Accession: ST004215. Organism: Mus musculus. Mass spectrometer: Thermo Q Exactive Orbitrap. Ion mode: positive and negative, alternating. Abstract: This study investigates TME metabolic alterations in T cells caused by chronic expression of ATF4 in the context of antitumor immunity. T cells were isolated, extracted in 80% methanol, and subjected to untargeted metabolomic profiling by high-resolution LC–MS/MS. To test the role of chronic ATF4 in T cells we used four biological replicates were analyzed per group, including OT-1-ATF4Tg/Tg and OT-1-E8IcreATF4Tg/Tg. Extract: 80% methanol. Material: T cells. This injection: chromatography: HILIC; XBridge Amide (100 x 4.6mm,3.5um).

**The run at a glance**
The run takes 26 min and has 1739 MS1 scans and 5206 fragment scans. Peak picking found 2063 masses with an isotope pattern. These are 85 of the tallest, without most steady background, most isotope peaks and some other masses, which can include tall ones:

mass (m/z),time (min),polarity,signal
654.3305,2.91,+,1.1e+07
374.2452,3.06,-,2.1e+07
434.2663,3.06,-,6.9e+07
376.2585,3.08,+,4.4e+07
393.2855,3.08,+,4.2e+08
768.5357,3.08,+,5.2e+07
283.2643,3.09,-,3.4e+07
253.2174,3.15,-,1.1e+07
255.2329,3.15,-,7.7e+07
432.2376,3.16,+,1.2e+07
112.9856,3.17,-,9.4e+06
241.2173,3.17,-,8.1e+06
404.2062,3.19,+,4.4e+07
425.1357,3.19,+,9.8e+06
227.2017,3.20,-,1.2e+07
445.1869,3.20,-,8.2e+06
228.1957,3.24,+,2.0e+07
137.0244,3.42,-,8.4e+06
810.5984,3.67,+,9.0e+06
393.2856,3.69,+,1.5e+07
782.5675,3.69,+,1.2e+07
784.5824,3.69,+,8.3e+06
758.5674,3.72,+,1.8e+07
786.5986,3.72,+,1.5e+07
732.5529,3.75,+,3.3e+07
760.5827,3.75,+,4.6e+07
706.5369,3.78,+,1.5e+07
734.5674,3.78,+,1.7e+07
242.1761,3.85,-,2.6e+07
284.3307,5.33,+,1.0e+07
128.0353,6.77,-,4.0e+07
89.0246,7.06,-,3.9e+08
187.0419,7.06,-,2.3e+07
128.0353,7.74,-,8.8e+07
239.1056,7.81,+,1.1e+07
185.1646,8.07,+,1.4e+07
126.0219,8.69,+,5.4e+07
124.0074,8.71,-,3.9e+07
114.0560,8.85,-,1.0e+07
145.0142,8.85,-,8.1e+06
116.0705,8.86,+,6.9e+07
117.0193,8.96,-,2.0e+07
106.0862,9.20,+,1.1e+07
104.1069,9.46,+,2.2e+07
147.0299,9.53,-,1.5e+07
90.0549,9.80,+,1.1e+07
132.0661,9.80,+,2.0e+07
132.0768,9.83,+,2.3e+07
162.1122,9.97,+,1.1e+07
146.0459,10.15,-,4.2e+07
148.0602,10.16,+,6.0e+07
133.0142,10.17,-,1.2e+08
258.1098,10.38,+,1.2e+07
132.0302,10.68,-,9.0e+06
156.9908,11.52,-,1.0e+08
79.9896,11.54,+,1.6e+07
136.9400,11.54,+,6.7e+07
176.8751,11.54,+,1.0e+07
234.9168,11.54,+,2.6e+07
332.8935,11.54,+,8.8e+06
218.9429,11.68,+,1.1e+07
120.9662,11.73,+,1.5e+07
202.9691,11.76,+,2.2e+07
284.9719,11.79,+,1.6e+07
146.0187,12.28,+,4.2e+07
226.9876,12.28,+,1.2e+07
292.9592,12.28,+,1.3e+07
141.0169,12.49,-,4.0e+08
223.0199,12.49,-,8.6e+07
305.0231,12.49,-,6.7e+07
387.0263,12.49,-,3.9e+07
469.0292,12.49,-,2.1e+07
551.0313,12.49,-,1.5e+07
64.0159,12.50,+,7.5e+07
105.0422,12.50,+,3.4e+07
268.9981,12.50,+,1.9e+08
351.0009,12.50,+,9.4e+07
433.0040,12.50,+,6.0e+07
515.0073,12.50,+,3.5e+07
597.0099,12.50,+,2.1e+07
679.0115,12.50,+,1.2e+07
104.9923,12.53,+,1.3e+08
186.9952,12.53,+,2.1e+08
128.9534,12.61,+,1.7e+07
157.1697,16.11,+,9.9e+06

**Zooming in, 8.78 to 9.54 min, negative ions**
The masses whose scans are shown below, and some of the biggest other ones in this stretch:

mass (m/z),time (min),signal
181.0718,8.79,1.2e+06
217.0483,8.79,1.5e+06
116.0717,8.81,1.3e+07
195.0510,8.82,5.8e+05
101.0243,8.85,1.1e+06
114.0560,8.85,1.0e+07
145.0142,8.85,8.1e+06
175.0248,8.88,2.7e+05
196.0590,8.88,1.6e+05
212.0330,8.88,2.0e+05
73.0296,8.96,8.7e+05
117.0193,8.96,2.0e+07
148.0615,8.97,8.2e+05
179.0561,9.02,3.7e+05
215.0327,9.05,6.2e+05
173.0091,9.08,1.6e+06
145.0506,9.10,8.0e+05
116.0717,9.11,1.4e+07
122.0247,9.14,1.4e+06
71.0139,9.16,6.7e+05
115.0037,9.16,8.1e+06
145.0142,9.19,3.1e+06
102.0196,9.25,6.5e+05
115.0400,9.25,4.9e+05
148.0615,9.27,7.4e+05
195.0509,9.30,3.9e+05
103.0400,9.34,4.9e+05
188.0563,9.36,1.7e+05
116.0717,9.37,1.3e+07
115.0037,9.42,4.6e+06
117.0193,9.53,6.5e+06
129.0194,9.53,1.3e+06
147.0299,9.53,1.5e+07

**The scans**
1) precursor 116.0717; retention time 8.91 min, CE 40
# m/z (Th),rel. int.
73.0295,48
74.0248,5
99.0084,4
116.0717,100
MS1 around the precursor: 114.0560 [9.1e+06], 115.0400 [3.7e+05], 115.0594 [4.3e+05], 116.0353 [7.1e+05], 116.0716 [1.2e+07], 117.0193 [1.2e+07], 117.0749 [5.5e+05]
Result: Ion formula C5H10NO2-; adduct and structure open. Likely class: Carboxylic acids and derivatives.
Peaks:
  m/z 116.0717 C5H10NO2- (precursor)
  m/z 74.0248 C2H4NO2-
  m/z 73.0295 C3H5O2-

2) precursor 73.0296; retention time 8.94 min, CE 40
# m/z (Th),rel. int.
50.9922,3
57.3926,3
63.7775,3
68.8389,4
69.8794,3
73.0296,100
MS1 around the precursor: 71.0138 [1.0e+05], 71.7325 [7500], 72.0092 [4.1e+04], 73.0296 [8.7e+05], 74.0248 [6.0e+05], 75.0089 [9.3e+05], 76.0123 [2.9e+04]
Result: Ion formula C3H5O2-; adduct and structure open. May be an in-source fragment.

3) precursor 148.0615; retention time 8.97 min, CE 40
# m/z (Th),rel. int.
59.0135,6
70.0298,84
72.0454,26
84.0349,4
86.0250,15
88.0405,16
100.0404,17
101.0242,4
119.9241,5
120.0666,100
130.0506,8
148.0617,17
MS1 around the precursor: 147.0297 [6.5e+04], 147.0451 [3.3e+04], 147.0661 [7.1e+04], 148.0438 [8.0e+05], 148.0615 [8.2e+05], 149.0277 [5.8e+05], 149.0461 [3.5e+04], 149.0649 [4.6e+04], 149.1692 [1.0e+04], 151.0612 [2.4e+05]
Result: Ion formula C5H10NO4-; adduct and structure open.
Peaks:
  m/z 148.0617 C5H10NO4- (precursor)
  m/z 130.0506 C5H8NO3-
  m/z 120.0666 C4H10NO3-
  m/z 101.0242 C4H5O3-
  m/z 100.0404 C4H6NO2-
  m/z 88.0405 C3H6NO2-
  m/z 86.0250 C3H4NO2-
  m/z 72.0454 C3H6NO-
  m/z 70.0298 C3H4NO-
  m/z 59.0135 C2H3O2-

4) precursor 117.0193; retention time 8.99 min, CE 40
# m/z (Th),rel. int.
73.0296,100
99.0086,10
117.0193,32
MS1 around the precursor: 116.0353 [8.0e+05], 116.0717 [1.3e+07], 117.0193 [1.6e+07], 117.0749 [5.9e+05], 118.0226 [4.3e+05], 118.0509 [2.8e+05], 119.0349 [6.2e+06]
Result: Likely formula C4H6O4 ([M-H]-, ion C4H5O4-).
Structure candidates for C4H6O4 [M-H]-, most likely first:
  Succinic acid, O=C(O)CCC(=O)O (0.48)
  Methylmalonic acid, CC(C(=O)O)C(=O)O (0.06)
  CC(O)C(=O)C(=O)O (0.05)
  not listed (0.41)
Peaks:
  m/z 117.0193 C4H5O4- (precursor)
  m/z 99.0086 C4H3O3-
  m/z 73.0296 C3H5O2-

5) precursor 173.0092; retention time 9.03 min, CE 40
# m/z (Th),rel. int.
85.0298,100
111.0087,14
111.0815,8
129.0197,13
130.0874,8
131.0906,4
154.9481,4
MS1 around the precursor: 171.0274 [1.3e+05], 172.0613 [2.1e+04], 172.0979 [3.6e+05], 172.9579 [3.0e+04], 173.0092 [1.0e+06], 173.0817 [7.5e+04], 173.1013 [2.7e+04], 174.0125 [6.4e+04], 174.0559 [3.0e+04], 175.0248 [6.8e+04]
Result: Tentatively Aconitic acid, O=C(O)C=C(CC(=O)O)C(=O)O or a related isomer (C6H6O6, [M-H]-). Likely class: Carboxylic acids and derivatives.
Structure candidates for C6H6O6 [M-H]-, most likely first:
  Aconitic acid, O=C(O)C=C(CC(=O)O)C(=O)O (0.39)
  not listed (0.61)
Peaks:
  m/z 129.0197 C5H5O4-
  m/z 111.0087 C5H3O3-
  m/z 85.0298 C4H5O2-

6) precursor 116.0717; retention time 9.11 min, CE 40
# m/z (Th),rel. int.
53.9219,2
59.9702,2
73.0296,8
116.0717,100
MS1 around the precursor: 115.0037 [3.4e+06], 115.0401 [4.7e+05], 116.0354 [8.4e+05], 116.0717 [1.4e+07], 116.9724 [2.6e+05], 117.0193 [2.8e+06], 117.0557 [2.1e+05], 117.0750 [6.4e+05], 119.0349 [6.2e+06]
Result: Ion formula C5H10NO2-; adduct and structure open.
Peaks:
  m/z 116.0717 C5H10NO2- (precursor)
  m/z 73.0296 C3H5O2-

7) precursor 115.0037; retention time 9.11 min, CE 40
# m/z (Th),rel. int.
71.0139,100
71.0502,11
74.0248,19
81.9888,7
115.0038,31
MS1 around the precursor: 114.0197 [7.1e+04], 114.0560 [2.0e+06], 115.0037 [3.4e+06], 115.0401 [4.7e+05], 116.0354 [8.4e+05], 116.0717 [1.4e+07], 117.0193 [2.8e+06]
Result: [M-H]- of C4H4O4; best candidate, uncertain: Fumaric acid, O=C(O)C=CC(=O)O. A better scan would help confirm this.
Structure candidates for C4H4O4 [M-H]-, most likely first:
  Fumaric acid, O=C(O)C=CC(=O)O (0.60)
  5,5-dihydroxyfuran-2-one, O=C1C=CC(O)(O)O1 (0.07)
  3-hydroxy-4-oxobut-2-enoic acid, O=CC(O)=CC(=O)O (0.07)
  not listed (0.26)
Peaks:
  m/z 115.0038 C4H3O4- (precursor)
  m/z 71.0139 C3H3O2-

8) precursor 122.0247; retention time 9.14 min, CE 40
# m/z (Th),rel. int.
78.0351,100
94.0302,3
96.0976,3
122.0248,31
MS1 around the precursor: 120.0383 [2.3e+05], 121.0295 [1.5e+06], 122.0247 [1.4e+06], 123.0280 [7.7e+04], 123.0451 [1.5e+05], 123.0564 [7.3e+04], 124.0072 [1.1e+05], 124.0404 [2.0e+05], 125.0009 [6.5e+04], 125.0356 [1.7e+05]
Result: Likely formula C6H5NO2 ([M-H]-, ion C6H4NO2-).
Structure candidates for C6H5NO2 [M-H]-, most likely first:
  nicotinic acid, O=C(O)c1cccnc1 (0.36)
  Isonicotinic acid, O=C(O)c1ccncc1 (0.04)
  not listed (0.60)
Peaks:
  m/z 122.0248 C6H4NO2- (precursor)
  m/z 78.0351 C5H4N-

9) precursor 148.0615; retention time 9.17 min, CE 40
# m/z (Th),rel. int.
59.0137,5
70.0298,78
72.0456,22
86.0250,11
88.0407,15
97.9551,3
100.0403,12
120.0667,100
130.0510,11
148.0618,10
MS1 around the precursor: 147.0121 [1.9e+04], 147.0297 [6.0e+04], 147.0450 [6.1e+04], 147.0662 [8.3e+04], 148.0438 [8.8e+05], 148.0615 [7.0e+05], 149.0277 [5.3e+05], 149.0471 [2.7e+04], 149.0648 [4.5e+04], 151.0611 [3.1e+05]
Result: Ion formula C5H10NO4-; adduct and structure open.
Peaks:
  m/z 148.0618 C5H10NO4- (precursor)
  m/z 130.0510 C5H8NO3-
  m/z 120.0667 C4H10NO3-
  m/z 100.0403 C4H6NO2-
  m/z 88.0407 C3H6NO2-
  m/z 86.0250 C3H4NO2-
  m/z 72.0456 C3H6NO-
  m/z 70.0298 C3H4NO-
  m/z 59.0137 C2H3O2-

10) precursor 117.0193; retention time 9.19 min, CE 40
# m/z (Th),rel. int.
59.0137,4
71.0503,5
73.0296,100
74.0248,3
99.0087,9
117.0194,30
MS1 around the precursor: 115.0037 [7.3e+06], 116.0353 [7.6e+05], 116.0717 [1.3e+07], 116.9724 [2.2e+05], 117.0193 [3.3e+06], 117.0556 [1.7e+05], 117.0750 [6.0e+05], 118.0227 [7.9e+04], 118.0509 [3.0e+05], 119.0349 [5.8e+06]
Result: Ion formula C4H5O4-; adduct and structure open.
Peaks:
  m/z 117.0194 C4H5O4- (precursor)
  m/z 99.0087 C4H3O3-
  m/z 73.0296 C3H5O2-
  m/z 59.0137 C2H3O2-

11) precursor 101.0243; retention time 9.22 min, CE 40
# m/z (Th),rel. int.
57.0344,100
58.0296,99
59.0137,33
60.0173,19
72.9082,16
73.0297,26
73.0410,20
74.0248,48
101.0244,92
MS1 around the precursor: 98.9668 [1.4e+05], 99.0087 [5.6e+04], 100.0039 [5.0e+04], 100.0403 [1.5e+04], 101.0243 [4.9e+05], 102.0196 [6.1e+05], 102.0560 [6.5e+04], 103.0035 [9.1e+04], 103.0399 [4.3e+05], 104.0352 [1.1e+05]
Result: Ion formula C4H5O3-; adduct and structure open. A better scan would help confirm this.

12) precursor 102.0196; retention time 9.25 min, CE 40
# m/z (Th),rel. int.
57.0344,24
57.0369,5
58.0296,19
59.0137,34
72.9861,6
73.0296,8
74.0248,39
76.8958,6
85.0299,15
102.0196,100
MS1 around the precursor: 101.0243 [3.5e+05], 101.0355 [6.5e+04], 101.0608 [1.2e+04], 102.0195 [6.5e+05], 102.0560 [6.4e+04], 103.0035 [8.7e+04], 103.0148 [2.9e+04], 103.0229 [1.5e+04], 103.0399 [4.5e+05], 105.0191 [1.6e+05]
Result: Likely formula C3H5NO3 ([M-H]-, ion C3H4NO3-).
Structure candidates for C3H5NO3 [M-H]-, most likely first:
  N-formylglycine, O=CNCC(=O)O (0.11)
  not listed (0.89)
Peaks:
  m/z 102.0196 C3H4NO3- (precursor)
  m/z 74.0248 C2H4NO2-
  m/z 59.0137 C2H3O2-
  m/z 58.0296 C2H4NO-

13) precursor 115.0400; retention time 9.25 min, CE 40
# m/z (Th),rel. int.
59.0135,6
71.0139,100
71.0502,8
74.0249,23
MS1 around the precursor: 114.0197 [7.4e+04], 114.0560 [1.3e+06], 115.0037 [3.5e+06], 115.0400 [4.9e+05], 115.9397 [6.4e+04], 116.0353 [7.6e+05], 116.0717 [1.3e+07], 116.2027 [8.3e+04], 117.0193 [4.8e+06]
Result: Ion formula C5H7O3-; adduct and structure open.
Peaks:
  m/z 71.0502 C4H7O-
  m/z 71.0139 C3H3O2-
  m/z 59.0135 C2H3O2-

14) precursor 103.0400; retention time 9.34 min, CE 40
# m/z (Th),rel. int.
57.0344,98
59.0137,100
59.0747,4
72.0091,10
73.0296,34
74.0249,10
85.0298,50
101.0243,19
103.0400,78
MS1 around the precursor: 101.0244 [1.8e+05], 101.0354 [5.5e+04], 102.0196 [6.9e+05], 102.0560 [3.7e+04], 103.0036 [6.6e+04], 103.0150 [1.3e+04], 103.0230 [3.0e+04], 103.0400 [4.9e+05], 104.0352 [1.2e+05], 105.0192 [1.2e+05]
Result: Ion formula C4H7O3-; adduct and structure open.
Peaks:
  m/z 103.0400 C4H7O3- (precursor)
  m/z 85.0298 C4H5O2-
  m/z 73.0296 C3H5O2-
  m/z 59.0137 C2H3O2-
  m/z 57.0344 C3H5O-

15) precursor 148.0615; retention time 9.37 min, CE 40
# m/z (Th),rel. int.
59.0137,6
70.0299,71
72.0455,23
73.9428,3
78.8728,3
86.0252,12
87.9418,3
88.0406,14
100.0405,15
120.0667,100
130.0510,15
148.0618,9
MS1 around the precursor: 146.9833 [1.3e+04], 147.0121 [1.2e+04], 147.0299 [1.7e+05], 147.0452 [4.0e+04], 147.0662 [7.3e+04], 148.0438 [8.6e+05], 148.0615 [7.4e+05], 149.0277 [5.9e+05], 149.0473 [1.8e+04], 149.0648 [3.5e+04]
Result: Ion formula C5H10NO4-; adduct and structure open.
Peaks:
  m/z 148.0618 C5H10NO4- (precursor)
  m/z 130.0510 C5H8NO3-
  m/z 120.0667 C4H10NO3-
  m/z 100.0405 C4H6NO2-
  m/z 88.0406 C3H6NO2-
  m/z 86.0252 C3H4NO2-
  m/z 72.0455 C3H6NO-
  m/z 70.0299 C3H4NO-
  m/z 59.0137 C2H3O2-

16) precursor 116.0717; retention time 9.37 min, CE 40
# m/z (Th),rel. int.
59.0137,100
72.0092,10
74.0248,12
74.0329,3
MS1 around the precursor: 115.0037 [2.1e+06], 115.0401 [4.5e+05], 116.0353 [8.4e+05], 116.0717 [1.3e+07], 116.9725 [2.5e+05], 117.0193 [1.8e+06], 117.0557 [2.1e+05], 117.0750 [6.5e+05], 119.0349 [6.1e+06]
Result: Ion formula C5H10NO2-; adduct and structure open. Likely class: Carboxylic acids and derivatives.
Peaks:
  m/z 74.0248 C2H4NO2-
  m/z 72.0092 C2H2NO2-
  m/z 59.0137 C2H3O2-

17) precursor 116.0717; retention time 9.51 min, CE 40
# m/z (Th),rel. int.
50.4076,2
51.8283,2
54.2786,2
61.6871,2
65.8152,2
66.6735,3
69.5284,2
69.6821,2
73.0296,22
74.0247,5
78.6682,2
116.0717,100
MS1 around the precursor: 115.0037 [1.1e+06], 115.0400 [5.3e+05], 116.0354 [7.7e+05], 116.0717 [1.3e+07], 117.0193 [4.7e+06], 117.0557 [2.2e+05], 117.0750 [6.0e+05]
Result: Ion formula C5H10NO2-; adduct and structure open.
Peaks:
  m/z 116.0717 C5H10NO2- (precursor)
  m/z 74.0247 C2H4NO2-
  m/z 73.0296 C3H5O2-

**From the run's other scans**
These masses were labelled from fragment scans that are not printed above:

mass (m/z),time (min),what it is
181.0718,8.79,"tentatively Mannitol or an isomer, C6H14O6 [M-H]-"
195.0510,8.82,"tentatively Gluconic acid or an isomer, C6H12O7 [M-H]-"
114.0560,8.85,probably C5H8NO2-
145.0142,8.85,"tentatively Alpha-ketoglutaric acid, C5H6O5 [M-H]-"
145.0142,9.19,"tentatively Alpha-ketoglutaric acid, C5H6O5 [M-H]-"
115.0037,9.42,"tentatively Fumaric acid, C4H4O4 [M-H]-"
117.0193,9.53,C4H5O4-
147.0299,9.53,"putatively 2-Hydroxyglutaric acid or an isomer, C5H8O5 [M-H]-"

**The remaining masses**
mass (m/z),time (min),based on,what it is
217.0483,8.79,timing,probably [M+Cl]- of the molecule that gives 181.0718 (tentatively Mannitol or an isomer)
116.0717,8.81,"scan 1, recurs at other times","C5H10NO2- (perhaps background, or a peak's tail)"
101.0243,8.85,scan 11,probably C4H5O3-
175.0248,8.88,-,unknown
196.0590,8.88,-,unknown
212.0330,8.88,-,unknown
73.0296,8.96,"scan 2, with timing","C3H5O2-, probably an in-source fragment of the molecule that gives 117.0193 (C4H6O4)"
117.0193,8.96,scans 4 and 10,probably C4H6O4 [M-H]-
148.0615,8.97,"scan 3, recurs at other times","C5H10NO4- (perhaps background, or a peak's tail)"
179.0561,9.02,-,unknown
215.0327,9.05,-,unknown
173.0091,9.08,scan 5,"tentatively Aconitic acid or an isomer, C6H6O6 [M-H]-"
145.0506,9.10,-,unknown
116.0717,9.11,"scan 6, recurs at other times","C5H10NO2- (perhaps background, or a peak's tail)"
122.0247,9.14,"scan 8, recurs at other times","probably C6H5NO2 [M-H]- (perhaps background, or a peak's tail)"
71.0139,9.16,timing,probably an in-source fragment of the molecule that gives 115.0037 (tentatively Fumaric acid)
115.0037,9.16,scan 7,"tentatively Fumaric acid, C4H4O4 [M-H]-"
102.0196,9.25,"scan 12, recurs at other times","probably C3H5NO3 [M-H]- (perhaps background, or a peak's tail)"
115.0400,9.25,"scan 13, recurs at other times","C5H7O3- (perhaps background, or a peak's tail)"
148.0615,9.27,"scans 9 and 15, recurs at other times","C5H10NO4- (perhaps background, or a peak's tail)"
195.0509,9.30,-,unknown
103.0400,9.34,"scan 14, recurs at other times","C4H7O3- (perhaps background, or a peak's tail)"
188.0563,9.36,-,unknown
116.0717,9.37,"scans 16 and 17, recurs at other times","C5H10NO2- (perhaps background, or a peak's tail)"
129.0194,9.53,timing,probably [M-H-H2O]- of the molecule that gives 147.0299 (putatively 2-Hydroxyglutaric acid or an isomer)

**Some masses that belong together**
- At 8.79 min, 2 masses probably come from one molecule, tentatively Mannitol or an isomer (C6H14O6): 181.0718 [M-H]- and 217.0483 [M+Cl]-.
- At 8.96 min, 2 masses probably come from one molecule, C4H6O4: 117.0193 [M-H]- and 73.0296 fragment.
- At 9.16 min, 2 masses probably come from one molecule, tentatively Fumaric acid (C4H4O4): 115.0037 [M-H]- and 71.0139 fragment.
- At 9.53 min, 2 masses probably come from one molecule, putatively 2-Hydroxyglutaric acid or an isomer (C5H8O5): 147.0299 [M-H]- and 129.0194 [M-H-H2O]-.